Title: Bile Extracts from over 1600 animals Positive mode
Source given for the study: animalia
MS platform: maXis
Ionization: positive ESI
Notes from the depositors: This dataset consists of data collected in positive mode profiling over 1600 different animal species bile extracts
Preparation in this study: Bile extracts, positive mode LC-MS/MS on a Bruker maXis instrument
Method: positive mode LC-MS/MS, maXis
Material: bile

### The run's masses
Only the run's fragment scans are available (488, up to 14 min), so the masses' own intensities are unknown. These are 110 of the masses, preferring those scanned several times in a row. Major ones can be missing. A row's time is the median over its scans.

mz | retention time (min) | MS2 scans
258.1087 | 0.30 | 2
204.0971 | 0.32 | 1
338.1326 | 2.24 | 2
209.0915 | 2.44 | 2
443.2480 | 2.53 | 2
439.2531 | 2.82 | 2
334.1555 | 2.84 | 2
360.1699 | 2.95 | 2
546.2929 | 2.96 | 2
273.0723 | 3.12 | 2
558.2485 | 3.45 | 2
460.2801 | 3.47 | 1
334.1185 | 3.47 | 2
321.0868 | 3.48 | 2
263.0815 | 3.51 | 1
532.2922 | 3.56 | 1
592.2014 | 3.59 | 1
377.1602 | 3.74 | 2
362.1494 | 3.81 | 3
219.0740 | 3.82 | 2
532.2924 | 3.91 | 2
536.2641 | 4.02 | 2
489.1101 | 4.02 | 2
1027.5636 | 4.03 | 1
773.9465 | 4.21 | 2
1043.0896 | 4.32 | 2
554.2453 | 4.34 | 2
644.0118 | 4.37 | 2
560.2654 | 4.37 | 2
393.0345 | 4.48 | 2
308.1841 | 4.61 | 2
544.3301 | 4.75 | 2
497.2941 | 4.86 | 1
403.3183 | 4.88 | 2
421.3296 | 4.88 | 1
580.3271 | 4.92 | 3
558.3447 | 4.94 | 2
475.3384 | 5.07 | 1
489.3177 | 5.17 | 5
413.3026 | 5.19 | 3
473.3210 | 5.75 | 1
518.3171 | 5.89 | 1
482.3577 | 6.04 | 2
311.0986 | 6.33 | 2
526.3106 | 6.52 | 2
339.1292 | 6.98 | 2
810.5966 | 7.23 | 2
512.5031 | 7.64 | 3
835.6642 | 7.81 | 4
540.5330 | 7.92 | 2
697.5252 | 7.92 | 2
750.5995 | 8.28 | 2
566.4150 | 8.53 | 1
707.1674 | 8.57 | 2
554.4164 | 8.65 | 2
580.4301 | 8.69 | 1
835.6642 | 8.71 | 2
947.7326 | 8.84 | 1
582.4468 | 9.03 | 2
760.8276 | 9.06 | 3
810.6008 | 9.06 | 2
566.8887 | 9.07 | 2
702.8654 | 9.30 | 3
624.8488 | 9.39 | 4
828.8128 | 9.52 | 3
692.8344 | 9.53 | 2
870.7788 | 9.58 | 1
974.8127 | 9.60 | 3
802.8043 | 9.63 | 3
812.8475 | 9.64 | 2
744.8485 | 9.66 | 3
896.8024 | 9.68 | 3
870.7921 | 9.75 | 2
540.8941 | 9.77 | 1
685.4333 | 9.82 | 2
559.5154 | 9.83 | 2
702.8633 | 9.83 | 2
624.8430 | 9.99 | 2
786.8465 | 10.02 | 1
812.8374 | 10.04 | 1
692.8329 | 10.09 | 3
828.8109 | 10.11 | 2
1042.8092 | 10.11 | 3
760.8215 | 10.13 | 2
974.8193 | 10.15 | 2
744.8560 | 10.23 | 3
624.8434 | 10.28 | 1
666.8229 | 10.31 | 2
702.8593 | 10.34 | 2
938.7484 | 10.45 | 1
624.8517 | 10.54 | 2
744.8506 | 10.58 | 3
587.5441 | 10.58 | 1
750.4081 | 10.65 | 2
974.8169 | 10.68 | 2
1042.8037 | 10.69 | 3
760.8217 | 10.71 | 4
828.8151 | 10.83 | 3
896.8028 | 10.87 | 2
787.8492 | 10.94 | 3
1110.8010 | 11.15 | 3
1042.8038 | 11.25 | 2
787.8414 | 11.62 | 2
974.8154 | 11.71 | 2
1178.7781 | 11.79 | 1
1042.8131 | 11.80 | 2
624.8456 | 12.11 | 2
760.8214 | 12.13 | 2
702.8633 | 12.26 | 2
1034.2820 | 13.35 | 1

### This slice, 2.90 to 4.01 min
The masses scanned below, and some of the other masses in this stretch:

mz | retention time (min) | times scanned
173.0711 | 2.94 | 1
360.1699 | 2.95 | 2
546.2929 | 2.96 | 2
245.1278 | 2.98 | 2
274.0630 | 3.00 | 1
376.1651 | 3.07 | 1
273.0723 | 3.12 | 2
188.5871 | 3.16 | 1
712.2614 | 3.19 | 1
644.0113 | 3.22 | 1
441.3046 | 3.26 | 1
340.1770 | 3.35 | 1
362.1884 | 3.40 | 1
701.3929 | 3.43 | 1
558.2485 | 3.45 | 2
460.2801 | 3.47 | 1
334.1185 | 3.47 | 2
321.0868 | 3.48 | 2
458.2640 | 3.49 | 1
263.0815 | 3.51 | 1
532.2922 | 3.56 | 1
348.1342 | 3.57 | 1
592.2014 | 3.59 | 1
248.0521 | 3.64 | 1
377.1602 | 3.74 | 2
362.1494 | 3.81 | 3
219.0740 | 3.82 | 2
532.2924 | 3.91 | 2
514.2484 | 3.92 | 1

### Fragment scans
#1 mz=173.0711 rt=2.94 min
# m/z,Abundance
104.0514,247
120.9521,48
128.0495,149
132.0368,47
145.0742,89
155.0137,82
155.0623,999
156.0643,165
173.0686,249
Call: Precursor loses CH3NO to 128.0495. Small ions: 128.0495 C9H6N+.

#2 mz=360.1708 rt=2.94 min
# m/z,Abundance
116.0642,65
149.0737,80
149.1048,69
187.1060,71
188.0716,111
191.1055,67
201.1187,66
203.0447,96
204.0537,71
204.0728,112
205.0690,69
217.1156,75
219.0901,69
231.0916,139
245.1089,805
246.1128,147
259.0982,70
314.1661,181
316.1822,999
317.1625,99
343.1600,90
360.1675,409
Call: [M+H]+ of C19H22FN3O3; best candidate, uncertain: Enrofloxacin, CCN1CCN(c2cc3c(cc2F)c(=O)c(C(=O)O)cn3C2CC2)CC1. Confidence 0.65.
Peak assignments:
- 187.1060 C8H15N2O3+
- 191.1055 C12H15O2+
- 203.0447 C10H7N2O3+
- 314.1661 C18H21FN3O+ (loss of CH2O2)
- 316.1822 C18H23FN3O+ (loss of CO2)
- 360.1675 C19H23FN3O3+ precursor
Candidates for C19H22FN3O3 [M+H]+, with the chance of each:
- Enrofloxacin, CCN1CCN(c2cc3c(cc2F)c(=O)c(C(=O)O)cn3C2CC2)CC1 0.65
- Grepafloxacin, Cc1c(F)c(N2CCNC(C)C2)cc2c1c(=O)c(C(=O)O)cn2C1CC1 0.29
- not listed 0.06

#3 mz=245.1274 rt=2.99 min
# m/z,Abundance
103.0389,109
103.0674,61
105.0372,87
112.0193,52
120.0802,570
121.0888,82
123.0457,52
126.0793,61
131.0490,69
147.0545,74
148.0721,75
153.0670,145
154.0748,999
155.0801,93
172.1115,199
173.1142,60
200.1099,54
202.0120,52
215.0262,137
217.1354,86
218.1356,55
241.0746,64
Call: Likely cyclo(L-Phe-D-Pro), O=C1NC(Cc2ccccc2)C(=O)N2CCCC12 or a close isomer (C14H16N2O2, [M+H]+). Confidence 0.78.
Peak assignments:
- 120.0802 C8H10N+
- 131.0490 C9H7O+
- 147.0545 C8H7N2O+ (loss of C6H10O)
- 153.0670 C7H9N2O2+ (loss of C7H8)
- 172.1115 C12H14N+ (loss of C2H3NO2)

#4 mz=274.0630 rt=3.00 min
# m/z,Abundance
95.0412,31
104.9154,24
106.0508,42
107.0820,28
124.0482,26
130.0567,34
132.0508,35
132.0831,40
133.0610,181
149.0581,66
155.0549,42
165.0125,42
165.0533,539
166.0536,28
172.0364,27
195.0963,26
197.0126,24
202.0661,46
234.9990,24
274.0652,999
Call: Not annotated.

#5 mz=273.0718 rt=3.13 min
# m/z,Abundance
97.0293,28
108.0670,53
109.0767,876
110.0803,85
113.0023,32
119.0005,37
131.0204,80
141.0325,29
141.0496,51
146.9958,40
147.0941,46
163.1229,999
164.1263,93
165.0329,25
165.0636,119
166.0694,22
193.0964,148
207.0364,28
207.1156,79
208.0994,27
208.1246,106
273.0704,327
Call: Formula candidates: C11H17N2O2S2+ 0.14. Small ions: 109.0767 C6H9N2+.

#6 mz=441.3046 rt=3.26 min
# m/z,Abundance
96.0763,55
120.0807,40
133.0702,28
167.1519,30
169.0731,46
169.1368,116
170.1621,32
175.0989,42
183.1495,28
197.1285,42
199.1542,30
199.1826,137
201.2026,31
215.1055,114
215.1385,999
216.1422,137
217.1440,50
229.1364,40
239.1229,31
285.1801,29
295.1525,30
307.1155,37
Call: Likely formula C22H40N4O5 ([M+H]+, ion C22H41N4O5+). A better scan would help confirm this. Confidence 0.90.
Peak assignments:
- 120.0807 C8H10N+
- 197.1285 C10H17N2O2+
- 215.1055 C14H15O2+
- 215.1385 C10H19N2O3+

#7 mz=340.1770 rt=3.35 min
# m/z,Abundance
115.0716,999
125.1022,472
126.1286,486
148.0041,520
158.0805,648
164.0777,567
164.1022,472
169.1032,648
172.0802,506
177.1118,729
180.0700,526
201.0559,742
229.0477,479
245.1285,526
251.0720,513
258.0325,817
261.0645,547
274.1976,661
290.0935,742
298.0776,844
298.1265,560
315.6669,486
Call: Tentative composition C14H30NO6S+. A better scan would help confirm this. Some main peaks are unassigned, so the spectrum may be mixed.

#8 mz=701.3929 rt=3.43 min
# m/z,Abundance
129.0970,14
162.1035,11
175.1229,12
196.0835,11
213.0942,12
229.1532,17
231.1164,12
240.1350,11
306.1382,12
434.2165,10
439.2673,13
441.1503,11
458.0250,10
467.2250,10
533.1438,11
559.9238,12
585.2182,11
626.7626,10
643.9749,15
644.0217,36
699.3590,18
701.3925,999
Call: Tentative composition C30H62NaO16+. This ion alone may not settle the call.

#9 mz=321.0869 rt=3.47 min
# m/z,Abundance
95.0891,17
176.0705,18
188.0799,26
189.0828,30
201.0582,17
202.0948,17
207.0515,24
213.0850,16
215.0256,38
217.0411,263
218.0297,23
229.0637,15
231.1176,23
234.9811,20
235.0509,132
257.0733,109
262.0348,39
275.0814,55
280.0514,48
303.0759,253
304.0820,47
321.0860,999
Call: Reads as metal adduct ion. Confidence 0.70.

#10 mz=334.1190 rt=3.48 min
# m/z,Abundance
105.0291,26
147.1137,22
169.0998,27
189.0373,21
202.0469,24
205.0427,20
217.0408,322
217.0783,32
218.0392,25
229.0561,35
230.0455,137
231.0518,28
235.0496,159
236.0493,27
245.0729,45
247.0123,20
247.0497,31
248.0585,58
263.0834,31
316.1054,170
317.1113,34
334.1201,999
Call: Likely formula C16H16FN3O4 ([M+H]+, ion C16H17FN3O4+). Confidence 0.93. Class: Quinolines and derivatives.
Peak assignments:
- 105.0291 C2H5N2O3+
- 169.0998 C13H13+
- 217.0783 C12H10FN2O+
- 230.0455 C12H8NO4+
- 236.0493 C15H7FNO+
- 247.0497 C12H8FN2O3+ (loss of C4H9NO)
- 334.1201 C16H17FN3O4+ precursor
Candidates for C16H16FN3O4 [M+H]+, with the chance of each:
- O=CNCCNc1cc2c(cc1F)c(=O)c(C(=O)O)cn2C1CC1 (in silico) 0.11
- CCn1cc(C(=O)O)c(=O)c2cc(F)c(N3CCNC(=O)C3)cc21 0.04
- not listed 0.85

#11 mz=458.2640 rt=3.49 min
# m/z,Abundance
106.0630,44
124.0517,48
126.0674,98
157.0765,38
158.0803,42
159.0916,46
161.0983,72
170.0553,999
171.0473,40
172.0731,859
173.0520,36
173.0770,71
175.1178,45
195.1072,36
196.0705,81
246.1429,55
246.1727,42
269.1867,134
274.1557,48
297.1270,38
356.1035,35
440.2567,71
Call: Tentative composition C25H36N3O5+. This ion alone may not settle the call. Confidence 0.54.
Peak assignments:
- 158.0803 C7H12NO3+
- 159.0916 C10H11N2+
- 170.0553 C6H8N3O3+
- 196.0705 C8H10N3O3+
- 246.1429 C10H20N3O4+
- 269.1867 C14H25N2O3+
- 274.1557 C15H20N3O2+
- 440.2567 C25H34N3O4+ (loss of H2O)

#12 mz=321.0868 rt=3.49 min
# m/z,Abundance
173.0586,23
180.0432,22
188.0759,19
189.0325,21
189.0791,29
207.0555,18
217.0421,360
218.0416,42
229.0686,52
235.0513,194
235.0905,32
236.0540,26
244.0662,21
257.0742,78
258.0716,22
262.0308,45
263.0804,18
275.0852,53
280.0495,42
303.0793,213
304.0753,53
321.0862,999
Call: [M+H]+ of C15H13FN2O5; best candidate, uncertain: O=C(O)CNc1cc2c(cc1F)c(=O)c(C(=O)O)cn2C1CC1. A better scan would help confirm this. Confidence 0.56.
Peak assignments:
- 173.0586 C11H9O2+
- 217.0421 C11H6FN2O2+
- 257.0742 C14H10FN2O2+ (loss of CH2O2 + H2O)
- 263.0804 C13H12FN2O3+ (loss of C2H2O2)
- 303.0793 C15H12FN2O4+ (loss of H2O)
- 321.0862 C15H14FN2O5+ precursor
Candidates for C15H13FN2O5 [M+H]+, with the chance of each:
- O=C(O)CNc1cc2c(cc1F)c(=O)c(C(=O)O)cn2C1CC1 0.56
- not listed 0.44

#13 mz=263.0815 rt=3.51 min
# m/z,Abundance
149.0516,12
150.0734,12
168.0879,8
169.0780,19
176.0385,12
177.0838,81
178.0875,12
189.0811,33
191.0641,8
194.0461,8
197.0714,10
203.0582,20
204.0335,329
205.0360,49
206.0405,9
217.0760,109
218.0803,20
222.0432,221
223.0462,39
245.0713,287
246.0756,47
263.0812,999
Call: Likely formula C13H11FN2O3 ([M+H]+, ion C13H12FN2O3+). Confidence 0.99.
Peak assignments:
- 189.0811 C11H10FN2+ (loss of C2H2O3)
- 217.0760 C12H10FN2O+ (loss of CH2O2)
- 245.0713 C13H10FN2O2+ (loss of H2O)
- 263.0812 C13H12FN2O3+ precursor
Candidates for C13H11FN2O3 [M+H]+, with the chance of each:
- Nc1cc2c(cc1F)c(=O)c(C(=O)O)cn2C1CC1 0.38
- not listed 0.62

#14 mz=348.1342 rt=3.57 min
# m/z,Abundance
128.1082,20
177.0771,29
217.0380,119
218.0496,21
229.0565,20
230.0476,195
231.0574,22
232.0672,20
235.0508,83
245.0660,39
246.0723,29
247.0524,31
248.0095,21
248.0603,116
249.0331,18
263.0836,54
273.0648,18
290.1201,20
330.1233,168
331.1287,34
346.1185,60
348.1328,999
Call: Likely formula C17H18FN3O4 ([M+H]+, ion C17H19FN3O4+). Confidence 0.87.
Peak assignments:
- 128.1082 C7H14NO+
- 231.0574 C12H8FN2O2+
- 247.0524 C12H8FN2O3+
- 248.0603 C15H7FN3+
- 273.0648 C14H10FN2O3+ (loss of C3H9NO)
- 290.1201 C16H17FNO3+ (loss of CH2N2O)
- 330.1233 C17H17FN3O3+ (loss of H2O)
- 348.1328 C17H19FN3O4+ precursor

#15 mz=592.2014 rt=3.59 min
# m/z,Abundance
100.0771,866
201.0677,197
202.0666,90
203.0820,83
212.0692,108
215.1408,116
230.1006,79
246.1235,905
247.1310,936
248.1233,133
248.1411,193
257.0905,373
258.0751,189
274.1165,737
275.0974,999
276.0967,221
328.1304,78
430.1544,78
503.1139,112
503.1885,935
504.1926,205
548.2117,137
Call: Precursor loses CO2 to 548.2117. Small ions: 100.0771 C5H10NO+.

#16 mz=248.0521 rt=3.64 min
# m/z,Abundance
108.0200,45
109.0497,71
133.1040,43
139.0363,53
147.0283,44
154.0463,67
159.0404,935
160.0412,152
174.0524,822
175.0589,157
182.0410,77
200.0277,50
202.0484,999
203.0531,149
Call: Likely formula C10H8F3NO3 ([M+H]+, ion C10H9F3NO3+). Confidence 0.83.
Peak assignments:
- 159.0404 C8H6F3+ (loss of C2H3NO3)
- 174.0524 C8H7F3N+ (loss of C2H2O3)
- 202.0484 C9H7F3NO+ (loss of CH2O2)

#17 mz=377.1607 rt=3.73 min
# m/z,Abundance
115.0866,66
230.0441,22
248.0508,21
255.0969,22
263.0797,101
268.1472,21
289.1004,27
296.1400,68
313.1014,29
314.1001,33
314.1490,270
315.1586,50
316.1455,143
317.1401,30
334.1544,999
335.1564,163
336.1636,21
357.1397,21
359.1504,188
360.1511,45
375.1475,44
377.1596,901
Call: Tentative composition C20H25O7+. The call may need more than this one scan. Some main peaks are unassigned, so the spectrum may be mixed.

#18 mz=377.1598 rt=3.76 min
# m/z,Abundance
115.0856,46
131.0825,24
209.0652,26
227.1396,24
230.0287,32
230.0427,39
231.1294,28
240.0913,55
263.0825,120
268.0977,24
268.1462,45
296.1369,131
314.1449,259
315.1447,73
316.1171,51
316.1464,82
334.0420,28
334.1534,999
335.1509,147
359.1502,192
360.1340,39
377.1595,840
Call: Formula candidates: C18H22FN4O4+ 0.18. Precursor loses H2O to 359.1502, C2H2O to 335.1509, HNCO to 334.1534.

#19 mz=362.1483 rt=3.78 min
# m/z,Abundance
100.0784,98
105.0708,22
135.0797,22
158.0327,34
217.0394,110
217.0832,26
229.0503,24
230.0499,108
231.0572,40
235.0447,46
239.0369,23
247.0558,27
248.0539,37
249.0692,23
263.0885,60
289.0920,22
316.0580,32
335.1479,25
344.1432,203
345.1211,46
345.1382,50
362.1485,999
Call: Precursor loses NH3 to 345.1211. Small ions: 105.0708 C8H9+.

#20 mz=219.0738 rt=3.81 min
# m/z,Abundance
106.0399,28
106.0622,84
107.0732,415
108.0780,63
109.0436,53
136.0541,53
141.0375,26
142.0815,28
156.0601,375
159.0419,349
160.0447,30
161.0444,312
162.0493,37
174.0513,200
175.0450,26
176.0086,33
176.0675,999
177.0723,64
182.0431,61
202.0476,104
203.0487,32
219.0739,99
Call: Likely formula C9H9F3N2O ([M+H]+, ion C9H10F3N2O+). Confidence 0.94.
Peak assignments:
- 109.0436 C7H6F+
- 136.0541 C8H7FN+ (loss of CH3F2NO)
- 159.0419 C8H6F3+ (loss of CH4N2O)
- 174.0513 C8H7F3N+ (loss of CH3NO)
- 176.0675 C8H9F3N+ (loss of HNCO)
- 202.0476 C9H7F3NO+ (loss of NH3)
- 219.0739 C9H10F3N2O+ precursor
Candidates for C9H9F3N2O [M+H]+, with the chance of each:
- [2-methyl-5-(trifluoromethyl)phenyl]urea, Cc1ccc(C(F)(F)F)cc1NC(N)=O 0.18
- not listed 0.82

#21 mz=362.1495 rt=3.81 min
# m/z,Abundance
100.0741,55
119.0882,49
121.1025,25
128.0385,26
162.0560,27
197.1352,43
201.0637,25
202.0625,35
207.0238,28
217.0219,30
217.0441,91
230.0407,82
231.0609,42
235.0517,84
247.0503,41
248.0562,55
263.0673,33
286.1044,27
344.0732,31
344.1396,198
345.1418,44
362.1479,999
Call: Tentative composition C18H21FN3O4+. Confidence 0.52.
Peak assignments:
- 197.1352 C12H18FO+
- 231.0609 C17H8F+
- 235.0517 C11H8FN2O3+
- 247.0503 C12H8FN2O3+
- 344.1396 C18H19FN3O3+ (loss of H2O)
- 362.1479 C18H21FN3O4+ precursor

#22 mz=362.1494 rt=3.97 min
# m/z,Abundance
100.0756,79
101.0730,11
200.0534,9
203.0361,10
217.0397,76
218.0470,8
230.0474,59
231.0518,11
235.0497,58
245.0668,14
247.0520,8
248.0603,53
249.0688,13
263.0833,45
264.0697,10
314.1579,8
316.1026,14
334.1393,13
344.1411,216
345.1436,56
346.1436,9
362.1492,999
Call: Formula candidates: C19H25NO4P+ 0.66; C12H30NO7P2+ 0.33. Top candidate: [M+H]+ of C19H24NO4P. Under C19H25NO4P+: assigned ions: 344.1411 C19H23NO3P+, 263.0833 C14H16O3P+, 249.0688 C13H14O3P+, 235.0497 C12H12O3P+, 100.0756 C5H10NO+. Precursor loses H2O to 344.1411.

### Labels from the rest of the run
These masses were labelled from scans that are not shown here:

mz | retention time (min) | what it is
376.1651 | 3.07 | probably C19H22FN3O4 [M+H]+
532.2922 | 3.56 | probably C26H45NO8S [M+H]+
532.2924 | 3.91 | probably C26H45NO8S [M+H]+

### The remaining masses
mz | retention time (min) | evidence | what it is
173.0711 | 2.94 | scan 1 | unknown
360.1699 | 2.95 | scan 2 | tentatively Enrofloxacin, C19H22FN3O3 [M+H]+
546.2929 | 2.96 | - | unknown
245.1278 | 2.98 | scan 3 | likely cyclo(L-Phe-D-Pro) or an isomer, C14H16N2O2 [M+H]+
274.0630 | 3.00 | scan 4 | unknown
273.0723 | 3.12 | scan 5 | unknown
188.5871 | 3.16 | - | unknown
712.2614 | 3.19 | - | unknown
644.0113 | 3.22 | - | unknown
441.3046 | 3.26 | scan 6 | probably C22H40N4O5 [M+H]+
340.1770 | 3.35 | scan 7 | tentatively C14H30NO6S+ (the spectrum may be mixed)
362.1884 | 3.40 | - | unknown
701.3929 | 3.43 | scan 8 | tentatively C30H62NaO16+
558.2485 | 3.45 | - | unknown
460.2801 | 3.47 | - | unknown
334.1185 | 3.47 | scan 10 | probably C16H16FN3O4 [M+H]+
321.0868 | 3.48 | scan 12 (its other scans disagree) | tentatively O=C(O)CNc1cc2c(cc1F)c(=O)c(C(=O)O)cn2C1CC1, C15H13FN2O5 [M+H]+
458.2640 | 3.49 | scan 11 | tentatively C25H36N3O5+
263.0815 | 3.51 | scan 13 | probably C13H11FN2O3 [M+H]+
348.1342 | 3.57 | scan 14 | probably C17H18FN3O4 [M+H]+
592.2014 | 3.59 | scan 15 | unknown
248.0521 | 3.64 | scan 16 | probably C10H8F3NO3 [M+H]+
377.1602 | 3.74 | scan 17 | tentatively C20H25O7+ (the spectrum may be mixed)
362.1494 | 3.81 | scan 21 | tentatively C18H21FN3O4+
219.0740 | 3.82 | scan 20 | probably C9H9F3N2O [M+H]+
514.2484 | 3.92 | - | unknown